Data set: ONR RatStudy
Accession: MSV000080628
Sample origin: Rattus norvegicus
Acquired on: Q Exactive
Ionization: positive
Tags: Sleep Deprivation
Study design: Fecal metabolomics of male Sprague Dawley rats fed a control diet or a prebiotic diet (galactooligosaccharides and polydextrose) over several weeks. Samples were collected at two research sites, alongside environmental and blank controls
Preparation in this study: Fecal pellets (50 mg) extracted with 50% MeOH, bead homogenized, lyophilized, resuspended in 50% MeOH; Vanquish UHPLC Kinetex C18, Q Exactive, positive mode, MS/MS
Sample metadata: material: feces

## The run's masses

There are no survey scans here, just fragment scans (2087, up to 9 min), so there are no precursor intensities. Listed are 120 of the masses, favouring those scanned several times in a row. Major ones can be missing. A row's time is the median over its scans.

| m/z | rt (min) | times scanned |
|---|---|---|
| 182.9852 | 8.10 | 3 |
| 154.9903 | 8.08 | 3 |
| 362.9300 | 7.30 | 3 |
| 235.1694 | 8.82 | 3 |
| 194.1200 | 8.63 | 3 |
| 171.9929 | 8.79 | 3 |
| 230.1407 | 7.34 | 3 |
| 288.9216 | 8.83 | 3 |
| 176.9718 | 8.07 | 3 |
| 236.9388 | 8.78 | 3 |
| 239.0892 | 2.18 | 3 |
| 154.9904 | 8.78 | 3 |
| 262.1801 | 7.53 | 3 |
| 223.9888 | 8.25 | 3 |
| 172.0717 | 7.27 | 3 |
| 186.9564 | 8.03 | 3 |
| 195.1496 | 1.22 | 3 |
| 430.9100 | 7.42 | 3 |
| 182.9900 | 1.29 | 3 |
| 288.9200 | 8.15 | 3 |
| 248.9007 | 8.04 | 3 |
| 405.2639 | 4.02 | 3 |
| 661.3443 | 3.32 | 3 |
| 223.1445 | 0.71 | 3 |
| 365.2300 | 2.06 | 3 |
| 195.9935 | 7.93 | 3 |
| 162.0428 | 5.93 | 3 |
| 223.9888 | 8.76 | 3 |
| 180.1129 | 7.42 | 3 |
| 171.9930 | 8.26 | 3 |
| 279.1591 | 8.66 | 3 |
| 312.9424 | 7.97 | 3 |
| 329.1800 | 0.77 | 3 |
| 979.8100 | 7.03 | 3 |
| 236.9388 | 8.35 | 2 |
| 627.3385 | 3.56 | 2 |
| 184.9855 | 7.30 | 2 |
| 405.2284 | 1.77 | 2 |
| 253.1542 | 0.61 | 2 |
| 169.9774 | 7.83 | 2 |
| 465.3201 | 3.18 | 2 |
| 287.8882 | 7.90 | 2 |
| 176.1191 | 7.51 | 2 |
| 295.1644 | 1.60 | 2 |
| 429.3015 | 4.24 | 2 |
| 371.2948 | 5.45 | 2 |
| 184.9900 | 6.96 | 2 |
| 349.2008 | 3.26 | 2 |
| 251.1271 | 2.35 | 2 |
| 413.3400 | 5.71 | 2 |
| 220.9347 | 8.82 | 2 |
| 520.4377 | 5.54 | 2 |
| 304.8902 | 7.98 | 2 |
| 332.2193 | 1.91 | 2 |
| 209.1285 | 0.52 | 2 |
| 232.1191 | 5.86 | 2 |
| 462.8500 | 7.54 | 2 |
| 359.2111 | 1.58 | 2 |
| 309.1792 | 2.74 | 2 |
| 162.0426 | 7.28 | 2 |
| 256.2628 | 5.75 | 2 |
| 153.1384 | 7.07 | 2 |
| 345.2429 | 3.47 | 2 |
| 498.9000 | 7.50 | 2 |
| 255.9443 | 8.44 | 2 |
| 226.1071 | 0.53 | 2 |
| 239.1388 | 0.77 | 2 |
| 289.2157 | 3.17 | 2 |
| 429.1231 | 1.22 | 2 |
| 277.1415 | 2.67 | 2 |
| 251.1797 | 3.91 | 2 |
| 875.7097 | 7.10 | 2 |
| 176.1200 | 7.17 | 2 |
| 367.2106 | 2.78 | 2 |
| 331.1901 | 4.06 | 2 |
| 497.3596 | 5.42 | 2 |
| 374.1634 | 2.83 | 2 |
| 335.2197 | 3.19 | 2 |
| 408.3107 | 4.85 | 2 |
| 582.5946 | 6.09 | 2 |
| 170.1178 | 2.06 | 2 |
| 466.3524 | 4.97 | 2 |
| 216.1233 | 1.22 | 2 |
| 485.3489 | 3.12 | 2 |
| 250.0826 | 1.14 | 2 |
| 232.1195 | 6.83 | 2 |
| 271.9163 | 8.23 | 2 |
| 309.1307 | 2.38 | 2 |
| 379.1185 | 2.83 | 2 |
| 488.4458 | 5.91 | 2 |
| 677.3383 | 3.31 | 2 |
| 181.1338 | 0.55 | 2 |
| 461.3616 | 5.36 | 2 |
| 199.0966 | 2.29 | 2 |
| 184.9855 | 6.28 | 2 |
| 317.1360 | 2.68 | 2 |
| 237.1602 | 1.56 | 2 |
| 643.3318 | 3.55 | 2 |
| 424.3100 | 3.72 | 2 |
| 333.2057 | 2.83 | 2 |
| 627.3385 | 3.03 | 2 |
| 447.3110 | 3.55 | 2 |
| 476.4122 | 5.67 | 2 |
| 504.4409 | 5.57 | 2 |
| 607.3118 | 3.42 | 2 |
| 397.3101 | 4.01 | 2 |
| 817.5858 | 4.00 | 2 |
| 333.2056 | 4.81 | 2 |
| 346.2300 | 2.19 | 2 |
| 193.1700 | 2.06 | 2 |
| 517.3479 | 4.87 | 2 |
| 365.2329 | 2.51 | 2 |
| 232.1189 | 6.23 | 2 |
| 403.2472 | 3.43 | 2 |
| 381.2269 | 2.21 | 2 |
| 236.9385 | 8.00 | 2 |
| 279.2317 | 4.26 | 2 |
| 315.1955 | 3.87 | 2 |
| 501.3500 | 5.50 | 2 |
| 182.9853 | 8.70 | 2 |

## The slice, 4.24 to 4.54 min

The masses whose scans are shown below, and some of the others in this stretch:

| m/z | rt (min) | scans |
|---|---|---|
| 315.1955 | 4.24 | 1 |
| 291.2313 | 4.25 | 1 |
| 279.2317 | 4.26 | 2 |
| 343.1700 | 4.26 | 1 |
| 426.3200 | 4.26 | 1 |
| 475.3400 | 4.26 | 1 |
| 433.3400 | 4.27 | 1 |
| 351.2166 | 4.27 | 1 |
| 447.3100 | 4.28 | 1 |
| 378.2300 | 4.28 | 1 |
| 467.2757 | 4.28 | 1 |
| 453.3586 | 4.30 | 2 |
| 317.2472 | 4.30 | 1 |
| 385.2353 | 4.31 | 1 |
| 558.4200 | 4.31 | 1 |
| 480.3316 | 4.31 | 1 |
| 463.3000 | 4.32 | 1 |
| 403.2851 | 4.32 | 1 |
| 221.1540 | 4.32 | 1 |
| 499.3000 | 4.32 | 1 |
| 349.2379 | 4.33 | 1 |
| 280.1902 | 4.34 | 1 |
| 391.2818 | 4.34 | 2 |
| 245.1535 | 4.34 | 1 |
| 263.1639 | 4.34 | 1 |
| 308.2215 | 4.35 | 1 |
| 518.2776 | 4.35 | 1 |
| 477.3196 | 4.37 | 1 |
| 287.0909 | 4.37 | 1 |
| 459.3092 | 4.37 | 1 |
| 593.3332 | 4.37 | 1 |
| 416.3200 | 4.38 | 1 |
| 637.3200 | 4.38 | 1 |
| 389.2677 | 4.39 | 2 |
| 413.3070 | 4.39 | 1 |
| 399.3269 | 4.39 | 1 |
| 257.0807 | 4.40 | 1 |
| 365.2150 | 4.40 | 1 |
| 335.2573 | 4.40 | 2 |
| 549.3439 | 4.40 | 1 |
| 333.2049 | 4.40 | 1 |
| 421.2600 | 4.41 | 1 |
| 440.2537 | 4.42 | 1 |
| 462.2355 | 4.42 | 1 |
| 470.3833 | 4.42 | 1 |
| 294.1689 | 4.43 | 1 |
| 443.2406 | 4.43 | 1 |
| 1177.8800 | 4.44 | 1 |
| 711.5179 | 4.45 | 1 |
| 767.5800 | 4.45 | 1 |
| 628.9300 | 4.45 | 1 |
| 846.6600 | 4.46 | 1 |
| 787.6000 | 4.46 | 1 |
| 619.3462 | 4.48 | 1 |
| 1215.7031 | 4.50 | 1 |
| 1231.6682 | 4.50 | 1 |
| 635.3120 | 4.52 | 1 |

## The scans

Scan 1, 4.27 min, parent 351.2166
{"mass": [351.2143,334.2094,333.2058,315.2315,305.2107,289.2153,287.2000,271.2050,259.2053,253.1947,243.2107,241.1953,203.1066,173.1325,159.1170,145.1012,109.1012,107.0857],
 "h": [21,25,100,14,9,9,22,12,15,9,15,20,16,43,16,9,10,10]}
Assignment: The ion is C20H31O5+.
Peak formulas, by exact mass:
  107.0857 C8H11+
  109.1012 C8H13+
  145.1012 C11H13+
  159.1170 C12H15+
  173.1325 C13H17+
  203.1066 C13H15O2+
  241.1953 C18H25+
  243.2107 C18H27+
  253.1947 C19H25+
  259.2053 C18H27O+ (loss of C2H4O4)
  271.2050 C19H27O+ (loss of CH4O4)
  287.2000 C19H27O2+ (loss of CH2O2 + H2O)
  289.2153 C19H29O2+ (loss of CH2O3)
  305.2107 C19H29O3+ (loss of CH2O2)
  333.2058 C20H29O4+ (loss of H2O)
  351.2143 C20H31O5+ precursor

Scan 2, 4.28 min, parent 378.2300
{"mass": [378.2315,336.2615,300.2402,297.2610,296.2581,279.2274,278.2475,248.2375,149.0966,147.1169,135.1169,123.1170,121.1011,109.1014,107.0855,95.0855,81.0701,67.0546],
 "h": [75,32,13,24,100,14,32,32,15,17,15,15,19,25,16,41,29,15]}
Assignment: Ion formula probably C18H36NO5S+. A better scan would help confirm this.
Peak formulas, by exact mass:
  67.0546 C5H7+
  81.0701 C6H9+
  95.0855 C7H11+
  107.0855 C8H11+
  109.1014 C8H13+
  121.1011 C9H13+
  123.1170 C9H15+
  135.1169 C10H15+
  147.1169 C11H15+
  149.0966 C10H13O+
  248.2375 C17H30N+
  278.2475 C18H32NO+
  296.2581 C18H34NO2+ (loss of H2O3S)
  378.2315 C18H36NO5S+ precursor

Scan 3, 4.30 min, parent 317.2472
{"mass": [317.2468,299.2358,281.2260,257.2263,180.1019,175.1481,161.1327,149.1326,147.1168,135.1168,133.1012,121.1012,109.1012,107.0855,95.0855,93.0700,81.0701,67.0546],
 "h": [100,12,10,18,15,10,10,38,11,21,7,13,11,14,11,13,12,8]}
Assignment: The ion is C21H33O2+.
Peak formulas, by exact mass:
  67.0546 C5H7+
  81.0701 C6H9+
  93.0700 C7H9+
  95.0855 C7H11+
  107.0855 C8H11+
  109.1012 C8H13+
  121.1012 C9H13+
  133.1012 C10H13+
  135.1168 C10H15+
  147.1168 C11H15+
  149.1326 C11H17+
  161.1327 C12H17+
  175.1481 C13H19+
  257.2263 C19H29+ (loss of C2H4O2)
  281.2260 C21H29+ (loss of 2 H2O)
  299.2358 C21H31O+ (loss of H2O)
  317.2468 C21H33O2+ precursor

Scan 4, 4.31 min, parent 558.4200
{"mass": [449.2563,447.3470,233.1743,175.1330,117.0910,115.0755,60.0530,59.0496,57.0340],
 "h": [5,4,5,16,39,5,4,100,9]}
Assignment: Likely PPG (9), CC(O)COC(C)COC(C)COC(C)COC(C)COC(C)COC(C)COC(C)COC(C)CO (C27H56O10, [M+NH4]+).
Peak formulas, by exact mass:
  57.0340 C3H5O+
  59.0496 C3H7O+
  115.0755 C6H11O2+
  117.0910 C6H13O2+
  175.1330 C9H19O3+
  233.1743 C12H25O4+
Chance of each structure for C27H56O10 [M+NH4]+:
  PPG (9), CC(O)COC(C)COC(C)COC(C)COC(C)COC(C)COC(C)COC(C)COC(C)CO: 88%
  other: 12%

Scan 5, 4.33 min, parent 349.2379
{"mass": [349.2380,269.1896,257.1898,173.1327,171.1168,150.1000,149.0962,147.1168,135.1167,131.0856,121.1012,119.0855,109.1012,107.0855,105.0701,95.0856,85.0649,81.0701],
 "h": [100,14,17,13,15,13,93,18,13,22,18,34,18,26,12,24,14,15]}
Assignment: Ion formula probably C21H33O4+.
Peak formulas, by exact mass:
  81.0701 C6H9+
  85.0649 C5H9O+
  95.0856 C7H11+
  105.0701 C8H9+
  107.0855 C8H11+
  109.1012 C8H13+
  119.0855 C9H11+
  121.1012 C9H13+
  131.0856 C10H11+
  135.1167 C10H15+
  147.1168 C11H15+
  149.0962 C10H13O+
  171.1168 C13H15+
  173.1327 C13H17+
  257.1898 C18H25O+ (loss of C3H8O3)
  269.1896 C19H25O+
  349.2380 C21H33O4+ precursor

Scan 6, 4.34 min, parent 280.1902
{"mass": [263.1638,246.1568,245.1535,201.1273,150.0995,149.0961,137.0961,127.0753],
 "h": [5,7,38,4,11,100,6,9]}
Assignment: The ion is C16H26NO3+.
Peak formulas, by exact mass:
  127.0753 C7H11O2+
  137.0961 C9H13O+
  149.0961 C10H13O+
  201.1273 C14H17O+
  245.1535 C16H21O2+ (loss of H2O + NH3)
  263.1638 C16H23O3+ (loss of NH3)

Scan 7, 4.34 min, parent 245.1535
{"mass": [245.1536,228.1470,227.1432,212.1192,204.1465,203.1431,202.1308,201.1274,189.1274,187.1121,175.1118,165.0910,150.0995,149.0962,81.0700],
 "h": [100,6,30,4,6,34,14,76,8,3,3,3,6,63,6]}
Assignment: The ion is C16H21O2+. Likely class: Benzopyrans.
Peak formulas, by exact mass:
  81.0700 C6H9+
  149.0962 C10H13O+ (loss of C6H8O)
  165.0910 C10H13O2+ (loss of C6H8)
  175.1118 C12H15O+ (loss of C4H6O)
  187.1121 C13H15O+ (loss of C3H6O)
  189.1274 C13H17O+ (loss of C3H4O)
  201.1274 C14H17O+ (loss of C2H4O)
  203.1431 C14H19O+ (loss of C2H2O)
  227.1432 C16H19O+ (loss of H2O)
  245.1536 C16H21O2+ precursor

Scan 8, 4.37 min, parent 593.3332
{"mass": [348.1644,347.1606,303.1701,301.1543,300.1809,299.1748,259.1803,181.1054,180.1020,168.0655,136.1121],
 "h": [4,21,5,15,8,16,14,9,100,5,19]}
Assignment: [M+H]+ of C33H44N4O6; best candidate, uncertain: Urobilinogen, CCC1=C(C)C(Cc2[nH]c(Cc3[nH]c(CC4NC(=O)C(C)=C4CC)c(C)c3CCC(=O)O)c(CCC(=O)O)c2C)NC1=O. Likely class: Tetrapyrroles and derivatives.
Peak formulas, by exact mass:
  136.1121 C9H14N+
  168.0655 C8H10NO3+
  180.1020 C10H14NO2+
  259.1803 C16H23N2O+
  299.1748 C18H23N2O2+
  300.1809 C15H26NO5+
  301.1543 C17H21N2O3+
  303.1701 C17H23N2O3+
  347.1606 C18H23N2O5+
Chance of each structure for C33H44N4O6 [M+H]+:
  Urobilinogen, CCC1=C(C)C(Cc2[nH]c(Cc3[nH]c(CC4NC(=O)C(C)=C4CC)c(C)c3CCC(=O)O)c(CCC(=O)O)c2C)NC1=O: 61%
  CCC1=C(C)C(Cc2[nH]c(Cc3[nH]c(CC4NC(=O)C(CC)=C4C)c(C)c3CCC(=O)O)c(CCC(=O)O)c2C)NC1=O: 8%
  other: 31%

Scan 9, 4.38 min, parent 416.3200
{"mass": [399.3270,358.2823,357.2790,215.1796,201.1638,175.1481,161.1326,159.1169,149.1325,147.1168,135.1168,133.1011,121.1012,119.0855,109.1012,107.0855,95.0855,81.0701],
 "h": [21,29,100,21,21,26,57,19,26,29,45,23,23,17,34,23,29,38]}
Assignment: Small ions: 161.1326 C12H17+, 159.1169 C12H15+, 149.1325 C11H17+, 147.1168 C11H15+, 135.1168 C10H15+, 133.1011 C10H13+, 121.1012 C9H13+, 119.0855 C9H11+, 109.1012 C8H13+, 107.0855 C8H11+, 95.0855 C7H11+, 81.0701 C6H9+.

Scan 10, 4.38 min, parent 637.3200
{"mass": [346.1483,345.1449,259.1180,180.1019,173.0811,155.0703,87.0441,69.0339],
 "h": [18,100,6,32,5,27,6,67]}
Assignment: Ion formula probably C34H45N4O8+.
Peak formulas, by exact mass:
  69.0339 C4H5O+
  87.0441 C4H7O2+
  155.0703 C8H11O3+
  173.0811 C8H13O4+
  180.1019 C10H14NO2+
  345.1449 C18H21N2O5+

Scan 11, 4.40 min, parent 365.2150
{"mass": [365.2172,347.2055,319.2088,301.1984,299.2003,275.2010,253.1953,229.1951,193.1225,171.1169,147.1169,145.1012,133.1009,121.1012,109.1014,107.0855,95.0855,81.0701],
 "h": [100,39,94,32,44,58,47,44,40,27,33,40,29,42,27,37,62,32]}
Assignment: Ranked ion formulas (unconfirmed): C21H33O3S+, score 0.88. Under C21H33O3S+: fragment formulas: 347.2055 C21H31O2S+, 319.2088 C20H31OS+, 301.1984 C20H29S+, 299.2003 C20H27O2+, 275.2010 C18H27O2+, 253.1953 C19H25+, 229.1951 C17H25+, 193.1225 C12H17O2+, 171.1169 C13H15+, 147.1169 C11H15+, 145.1012 C11H13+, 133.1009 C10H13+, 121.1012 C9H13+, 109.1014 C8H13+, 107.0855 C8H11+, 95.0855 C7H11+, 81.0701 C6H9+. Neutral losses: H2O to 347.2055, CH2O2 to 319.2088, CH2O2 + H2O to 301.1984.

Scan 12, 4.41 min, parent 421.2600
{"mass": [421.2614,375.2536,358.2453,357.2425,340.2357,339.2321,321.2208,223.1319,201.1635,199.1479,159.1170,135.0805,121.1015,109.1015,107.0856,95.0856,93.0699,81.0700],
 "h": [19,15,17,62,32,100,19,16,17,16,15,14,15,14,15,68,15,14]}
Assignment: C24H37O6+; most likely C24H36O6 as [M+H]+. No structure assigned. Likely class: Steroids and steroid derivatives.
Peak formulas, by exact mass:
  81.0700 C6H9+
  93.0699 C7H9+
  95.0856 C7H11+
  107.0856 C8H11+
  109.1015 C8H13+
  121.1015 C9H13+
  135.0805 C9H11O+
  159.1170 C12H15+
  199.1479 C15H19+
  201.1635 C15H21+
  223.1319 C13H19O3+
  321.2208 C23H29O+
  339.2321 C23H31O2+
  357.2425 C23H33O3+ (loss of CH2O2 + H2O)
  375.2536 C23H35O4+ (loss of CH2O2)
  421.2614 C24H37O6+ precursor

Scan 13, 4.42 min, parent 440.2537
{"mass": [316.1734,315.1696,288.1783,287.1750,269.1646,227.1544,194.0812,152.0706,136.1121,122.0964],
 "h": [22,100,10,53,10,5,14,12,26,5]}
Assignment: Small ions: 136.1121 C9H14N+, 122.0964 C8H12N+.

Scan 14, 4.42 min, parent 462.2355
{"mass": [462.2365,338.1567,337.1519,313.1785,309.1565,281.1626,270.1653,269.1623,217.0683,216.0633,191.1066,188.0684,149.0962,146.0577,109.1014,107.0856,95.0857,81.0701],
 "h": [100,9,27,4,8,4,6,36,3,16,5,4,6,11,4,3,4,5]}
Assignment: Small ions: 109.1014 C8H13+, 107.0856 C8H11+, 95.0857 C7H11+, 81.0701 C6H9+.

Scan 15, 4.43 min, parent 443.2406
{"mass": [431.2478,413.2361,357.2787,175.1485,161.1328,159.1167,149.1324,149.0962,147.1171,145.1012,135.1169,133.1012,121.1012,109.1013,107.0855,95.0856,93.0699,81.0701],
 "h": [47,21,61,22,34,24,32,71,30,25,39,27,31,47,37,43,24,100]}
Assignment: Comes out with scan 12, and the two masses fit one molecule, C24H36O6, as [M+H]+ there and [M+Na]+ here. Going by this scan only: Small ions: 161.1328 C12H17+, 159.1167 C12H15+, 149.1324 C11H17+, 147.1171 C11H15+, 145.1012 C11H13+, 135.1169 C10H15+, 133.1012 C10H13+, 121.1012 C9H13+, 109.1013 C8H13+, 107.0855 C8H11+, 95.0856 C7H11+, 93.0699 C7H9+, 81.0701 C6H9+.

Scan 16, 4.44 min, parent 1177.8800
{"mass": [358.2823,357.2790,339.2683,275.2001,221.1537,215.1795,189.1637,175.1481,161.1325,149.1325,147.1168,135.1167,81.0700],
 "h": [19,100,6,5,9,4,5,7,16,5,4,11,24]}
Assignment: Small ions: 161.1325 C12H17+, 135.1167 C10H15+, 81.0700 C6H9+.

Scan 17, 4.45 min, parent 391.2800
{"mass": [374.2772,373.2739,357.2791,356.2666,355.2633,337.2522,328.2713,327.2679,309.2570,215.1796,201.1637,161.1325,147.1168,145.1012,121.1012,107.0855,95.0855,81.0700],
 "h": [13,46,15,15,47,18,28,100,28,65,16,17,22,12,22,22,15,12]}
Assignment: Small ions: 161.1325 C12H17+, 147.1168 C11H15+, 145.1012 C11H13+, 121.1012 C9H13+, 107.0855 C8H11+, 95.0855 C7H11+, 81.0700 C6H9+.

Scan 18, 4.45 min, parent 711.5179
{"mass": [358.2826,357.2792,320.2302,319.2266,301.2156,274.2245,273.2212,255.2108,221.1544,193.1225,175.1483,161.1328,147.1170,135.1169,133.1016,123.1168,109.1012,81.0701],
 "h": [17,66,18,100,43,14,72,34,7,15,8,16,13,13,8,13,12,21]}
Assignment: Small ions: 161.1328 C12H17+, 147.1170 C11H15+, 135.1169 C10H15+, 133.1016 C10H13+, 123.1168 C9H15+, 109.1012 C8H13+, 81.0701 C6H9+.

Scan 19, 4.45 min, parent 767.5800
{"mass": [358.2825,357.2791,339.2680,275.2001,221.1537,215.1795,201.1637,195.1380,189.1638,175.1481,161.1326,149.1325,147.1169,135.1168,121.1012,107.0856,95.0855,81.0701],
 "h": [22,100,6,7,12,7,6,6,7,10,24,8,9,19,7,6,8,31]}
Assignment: [M+H]+ of C48H78O7; a weak lead is CC(CCC(=O)OC1CCC2(C)C(CCC3C2CC(O)C2(C)C(C(C)CCC(=O)O)CCC32)C1)C1CCC2C3CCC4CC(O)CCC4(C)C3CC(O)C12C or something close to it.
Peak formulas, by exact mass:
  81.0701 C6H9+
  95.0855 C7H11+
  107.0856 C8H11+
  121.1012 C9H13+
  135.1168 C10H15+
  147.1169 C11H15+
  149.1325 C11H17+
  161.1326 C12H17+
  175.1481 C13H19+
  189.1638 C14H21+
  195.1380 C12H19O2+
  201.1637 C15H21+
  215.1795 C16H23+
  221.1537 C14H21O2+
  275.2001 C18H27O2+
  339.2680 C24H35O+
  357.2791 C24H37O2+

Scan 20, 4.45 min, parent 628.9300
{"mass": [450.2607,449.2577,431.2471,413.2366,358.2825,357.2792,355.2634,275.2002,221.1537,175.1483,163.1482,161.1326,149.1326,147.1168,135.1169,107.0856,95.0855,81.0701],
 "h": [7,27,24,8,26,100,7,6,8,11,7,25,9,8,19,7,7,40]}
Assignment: Small ions: 163.1482 C12H19+, 161.1326 C12H17+, 149.1326 C11H17+, 147.1168 C11H15+, 135.1169 C10H15+, 107.0856 C8H11+, 95.0855 C7H11+, 81.0701 C6H9+.

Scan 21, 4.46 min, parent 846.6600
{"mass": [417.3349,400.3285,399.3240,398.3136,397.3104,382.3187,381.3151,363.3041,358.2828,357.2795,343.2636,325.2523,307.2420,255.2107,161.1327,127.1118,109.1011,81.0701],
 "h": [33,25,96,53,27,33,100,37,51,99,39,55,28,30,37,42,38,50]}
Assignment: Ion formula probably C54H88NO6+.
Peak formulas, by exact mass:
  81.0701 C6H9+
  109.1011 C8H13+
  127.1118 C8H15O+
  161.1327 C12H17+
  255.2107 C19H27+
  307.2420 C23H31+
  325.2523 C23H33O+
  343.2636 C23H35O2+
  357.2795 C24H37O2+
  363.3041 C27H39+
  381.3151 C27H41O+
  397.3104 C27H41O2+
  399.3240 C27H43O2+
  417.3349 C27H45O3+

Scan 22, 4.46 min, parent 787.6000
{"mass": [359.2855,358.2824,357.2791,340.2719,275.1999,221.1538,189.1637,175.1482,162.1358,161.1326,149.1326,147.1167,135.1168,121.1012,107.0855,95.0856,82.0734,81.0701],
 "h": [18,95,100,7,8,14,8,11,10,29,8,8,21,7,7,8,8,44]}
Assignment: The ion is C48H81O8+. The selected precursor is its M+2 isotope peak.

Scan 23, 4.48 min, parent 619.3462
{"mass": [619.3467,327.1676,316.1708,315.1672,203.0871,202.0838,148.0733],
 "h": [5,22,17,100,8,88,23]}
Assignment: Likely Stercobilinogen, CCC1C(=O)NC(Cc2[nH]c(Cc3[nH]c(CC4NC(=O)C(C)C4CC)c(C)c3CCC(=O)O)c(CCC(=O)O)c2C)C1C (C33H48N4O6, [M+Na]+).
Peak formulas, by exact mass:
  148.0733 C7H11NNaO+
  619.3467 C33H48N4NaO6+ precursor
Chance of each structure for C33H48N4O6 [M+Na]+:
  Stercobilinogen, CCC1C(=O)NC(Cc2[nH]c(Cc3[nH]c(CC4NC(=O)C(C)C4CC)c(C)c3CCC(=O)O)c(CCC(=O)O)c2C)C1C: 77%
  other: 23%

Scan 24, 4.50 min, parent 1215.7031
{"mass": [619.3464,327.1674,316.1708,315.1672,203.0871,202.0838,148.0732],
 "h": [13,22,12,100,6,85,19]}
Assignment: Elutes with scan 23, and the two masses fit one molecule, C33H48N4O6, as [M+Na]+ there and [2M+Na]+ here. The ion is then C66H96N8NaO12+.
Peak formulas, by exact mass:
  148.0732 C7H11NNaO+

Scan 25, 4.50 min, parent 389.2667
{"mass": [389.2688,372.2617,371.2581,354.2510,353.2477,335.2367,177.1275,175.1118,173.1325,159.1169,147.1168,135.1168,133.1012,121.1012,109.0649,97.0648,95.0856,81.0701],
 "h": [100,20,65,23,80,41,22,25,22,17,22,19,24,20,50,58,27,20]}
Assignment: Ion formula probably C24H37O4+. A better scan would help confirm this.
Peak formulas, by exact mass:
  81.0701 C6H9+
  95.0856 C7H11+
  97.0648 C6H9O+
  109.0649 C7H9O+
  121.1012 C9H13+
  133.1012 C10H13+
  135.1168 C10H15+
  147.1168 C11H15+
  159.1169 C12H15+
  173.1325 C13H17+
  175.1118 C12H15O+
  177.1275 C12H17O+
  335.2367 C24H31O+ (loss of 3 H2O)
  353.2477 C24H33O2+ (loss of 2 H2O)
  371.2581 C24H35O3+ (loss of H2O)
  389.2688 C24H37O4+ precursor
Chance of each structure for C24H36O4 [M+H]+:
  3beta-Hydroxy-7-oxochol-5-en-24-oic Acid, CC(CCC(=O)O)C1CCC2C3C(=O)C=C4CC(O)CCC4(C)C3CCC12C: 18%
  3beta-Hydroxy-11-oxo-5beta-chol-8-en-24-oic Acid, CC(CCC(=O)O)C1CCC2C3=C(C(=O)CC21C)C1(C)CCC(O)CC1CC3: 6%
  3,6-Diketocholanic acid, CC(CCC(=O)O)C1CCC2C3CC(=O)C4CC(=O)CCC4(C)C3CCC12C: 4%
  CC(CCC(=O)O)C1CCC2C3C(=O)CC4CCCCC4(C)C3C(=O)CC12C: 3%
  other: 69%

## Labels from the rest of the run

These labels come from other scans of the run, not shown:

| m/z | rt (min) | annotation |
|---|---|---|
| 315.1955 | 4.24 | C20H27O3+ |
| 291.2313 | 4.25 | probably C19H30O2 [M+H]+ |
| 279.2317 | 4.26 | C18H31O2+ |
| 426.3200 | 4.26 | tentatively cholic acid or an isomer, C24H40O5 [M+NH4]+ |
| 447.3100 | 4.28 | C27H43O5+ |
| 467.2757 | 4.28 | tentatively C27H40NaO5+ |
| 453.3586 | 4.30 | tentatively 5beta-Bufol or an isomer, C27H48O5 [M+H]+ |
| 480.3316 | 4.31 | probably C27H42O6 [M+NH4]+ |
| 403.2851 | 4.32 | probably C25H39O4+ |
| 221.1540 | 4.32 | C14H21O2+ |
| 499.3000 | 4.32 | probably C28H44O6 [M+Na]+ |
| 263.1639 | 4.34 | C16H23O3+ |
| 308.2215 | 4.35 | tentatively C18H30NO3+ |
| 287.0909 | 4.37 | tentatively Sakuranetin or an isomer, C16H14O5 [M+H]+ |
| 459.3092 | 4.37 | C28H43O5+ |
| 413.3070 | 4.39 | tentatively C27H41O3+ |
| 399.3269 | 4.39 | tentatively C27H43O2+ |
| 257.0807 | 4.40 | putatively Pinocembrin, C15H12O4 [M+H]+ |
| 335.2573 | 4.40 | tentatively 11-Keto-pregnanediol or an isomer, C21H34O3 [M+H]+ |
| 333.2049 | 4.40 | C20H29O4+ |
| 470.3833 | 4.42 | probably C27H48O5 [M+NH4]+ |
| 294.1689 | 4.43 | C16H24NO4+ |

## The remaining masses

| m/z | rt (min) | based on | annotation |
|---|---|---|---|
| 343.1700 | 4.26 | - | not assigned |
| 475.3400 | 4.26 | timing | probably [M+Na]+ of the molecule that gives 453.3586 (tentatively 5beta-Bufol or an isomer) |
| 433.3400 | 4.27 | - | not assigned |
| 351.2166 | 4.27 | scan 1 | C20H31O5+ |
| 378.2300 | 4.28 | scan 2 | tentatively C18H36NO5S+ |
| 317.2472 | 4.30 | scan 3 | C21H33O2+ |
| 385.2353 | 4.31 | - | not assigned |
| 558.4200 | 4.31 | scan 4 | likely PPG (9), C27H56O10 [M+NH4]+, usually a lab contaminant |
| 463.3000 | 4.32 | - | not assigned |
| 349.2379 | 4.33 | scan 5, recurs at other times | tentatively C21H33O4+ (perhaps background, or a peak's tail) |
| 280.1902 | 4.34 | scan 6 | C16H26NO3+ |
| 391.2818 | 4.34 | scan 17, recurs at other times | not assigned (perhaps background, or a peak's tail) |
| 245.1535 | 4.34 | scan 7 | C16H21O2+ |
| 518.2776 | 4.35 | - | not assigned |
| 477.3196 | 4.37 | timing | probably [M+H]+ of the molecule that gives 499.3000 (C28H44O6) |
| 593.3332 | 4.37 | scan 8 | tentatively Urobilinogen, C33H44N4O6 [M+H]+ |
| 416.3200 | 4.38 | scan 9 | not assigned |
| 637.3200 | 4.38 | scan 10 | tentatively C34H45N4O8+ |
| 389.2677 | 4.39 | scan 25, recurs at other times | tentatively C24H37O4+ (perhaps background, or a peak's tail) |
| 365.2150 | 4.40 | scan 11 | not assigned |
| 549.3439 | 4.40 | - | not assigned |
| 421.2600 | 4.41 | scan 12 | probably C24H36O6 [M+H]+ |
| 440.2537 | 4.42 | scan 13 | not assigned |
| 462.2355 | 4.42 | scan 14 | not assigned |
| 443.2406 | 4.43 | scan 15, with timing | probably [M+Na]+ of the molecule that gives 421.2600 (C24H36O6) |
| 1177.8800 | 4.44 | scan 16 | not assigned |
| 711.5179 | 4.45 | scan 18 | not assigned |
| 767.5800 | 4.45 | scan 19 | tentatively CC(CCC(=O)OC1CCC2(C)C(CCC3C2CC(O)C2(C)C(C(C)CCC(=O)O)CCC32)C1)C1CCC2C3CCC4CC(O)CCC4(C)C3CC(O)C12C or an isomer, C48H78O7 [M+H]+ |
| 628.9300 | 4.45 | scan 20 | not assigned |
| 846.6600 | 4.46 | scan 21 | tentatively C54H88NO6+ |
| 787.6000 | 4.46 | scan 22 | perhaps an isotope peak of C48H81O8+ |
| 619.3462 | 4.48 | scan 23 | likely Stercobilinogen, C33H48N4O6 [M+Na]+ |
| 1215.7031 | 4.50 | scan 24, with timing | probably [2M+Na]+ of the molecule that gives 619.3462 (likely Stercobilinogen) |
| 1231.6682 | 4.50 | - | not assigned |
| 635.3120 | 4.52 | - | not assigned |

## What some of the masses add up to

- At 4.30 min, 2 masses probably come from one molecule, tentatively 5beta-Bufol or an isomer (C27H48O5): 453.3586 [M+H]+ and 475.3400 [M+Na]+.
- At 4.32 min, 2 masses probably come from one molecule, C28H44O6: 499.3000 [M+Na]+ and 477.3196 [M+H]+.
- At 4.41 min, 2 masses probably come from one molecule, C24H36O6: 421.2600 [M+H]+ and 443.2406 [M+Na]+.
- At 4.48 min, 2 masses probably come from one molecule, likely Stercobilinogen (C33H48N4O6): 619.3462 [M+Na]+ and 1215.7031 [2M+Na]+.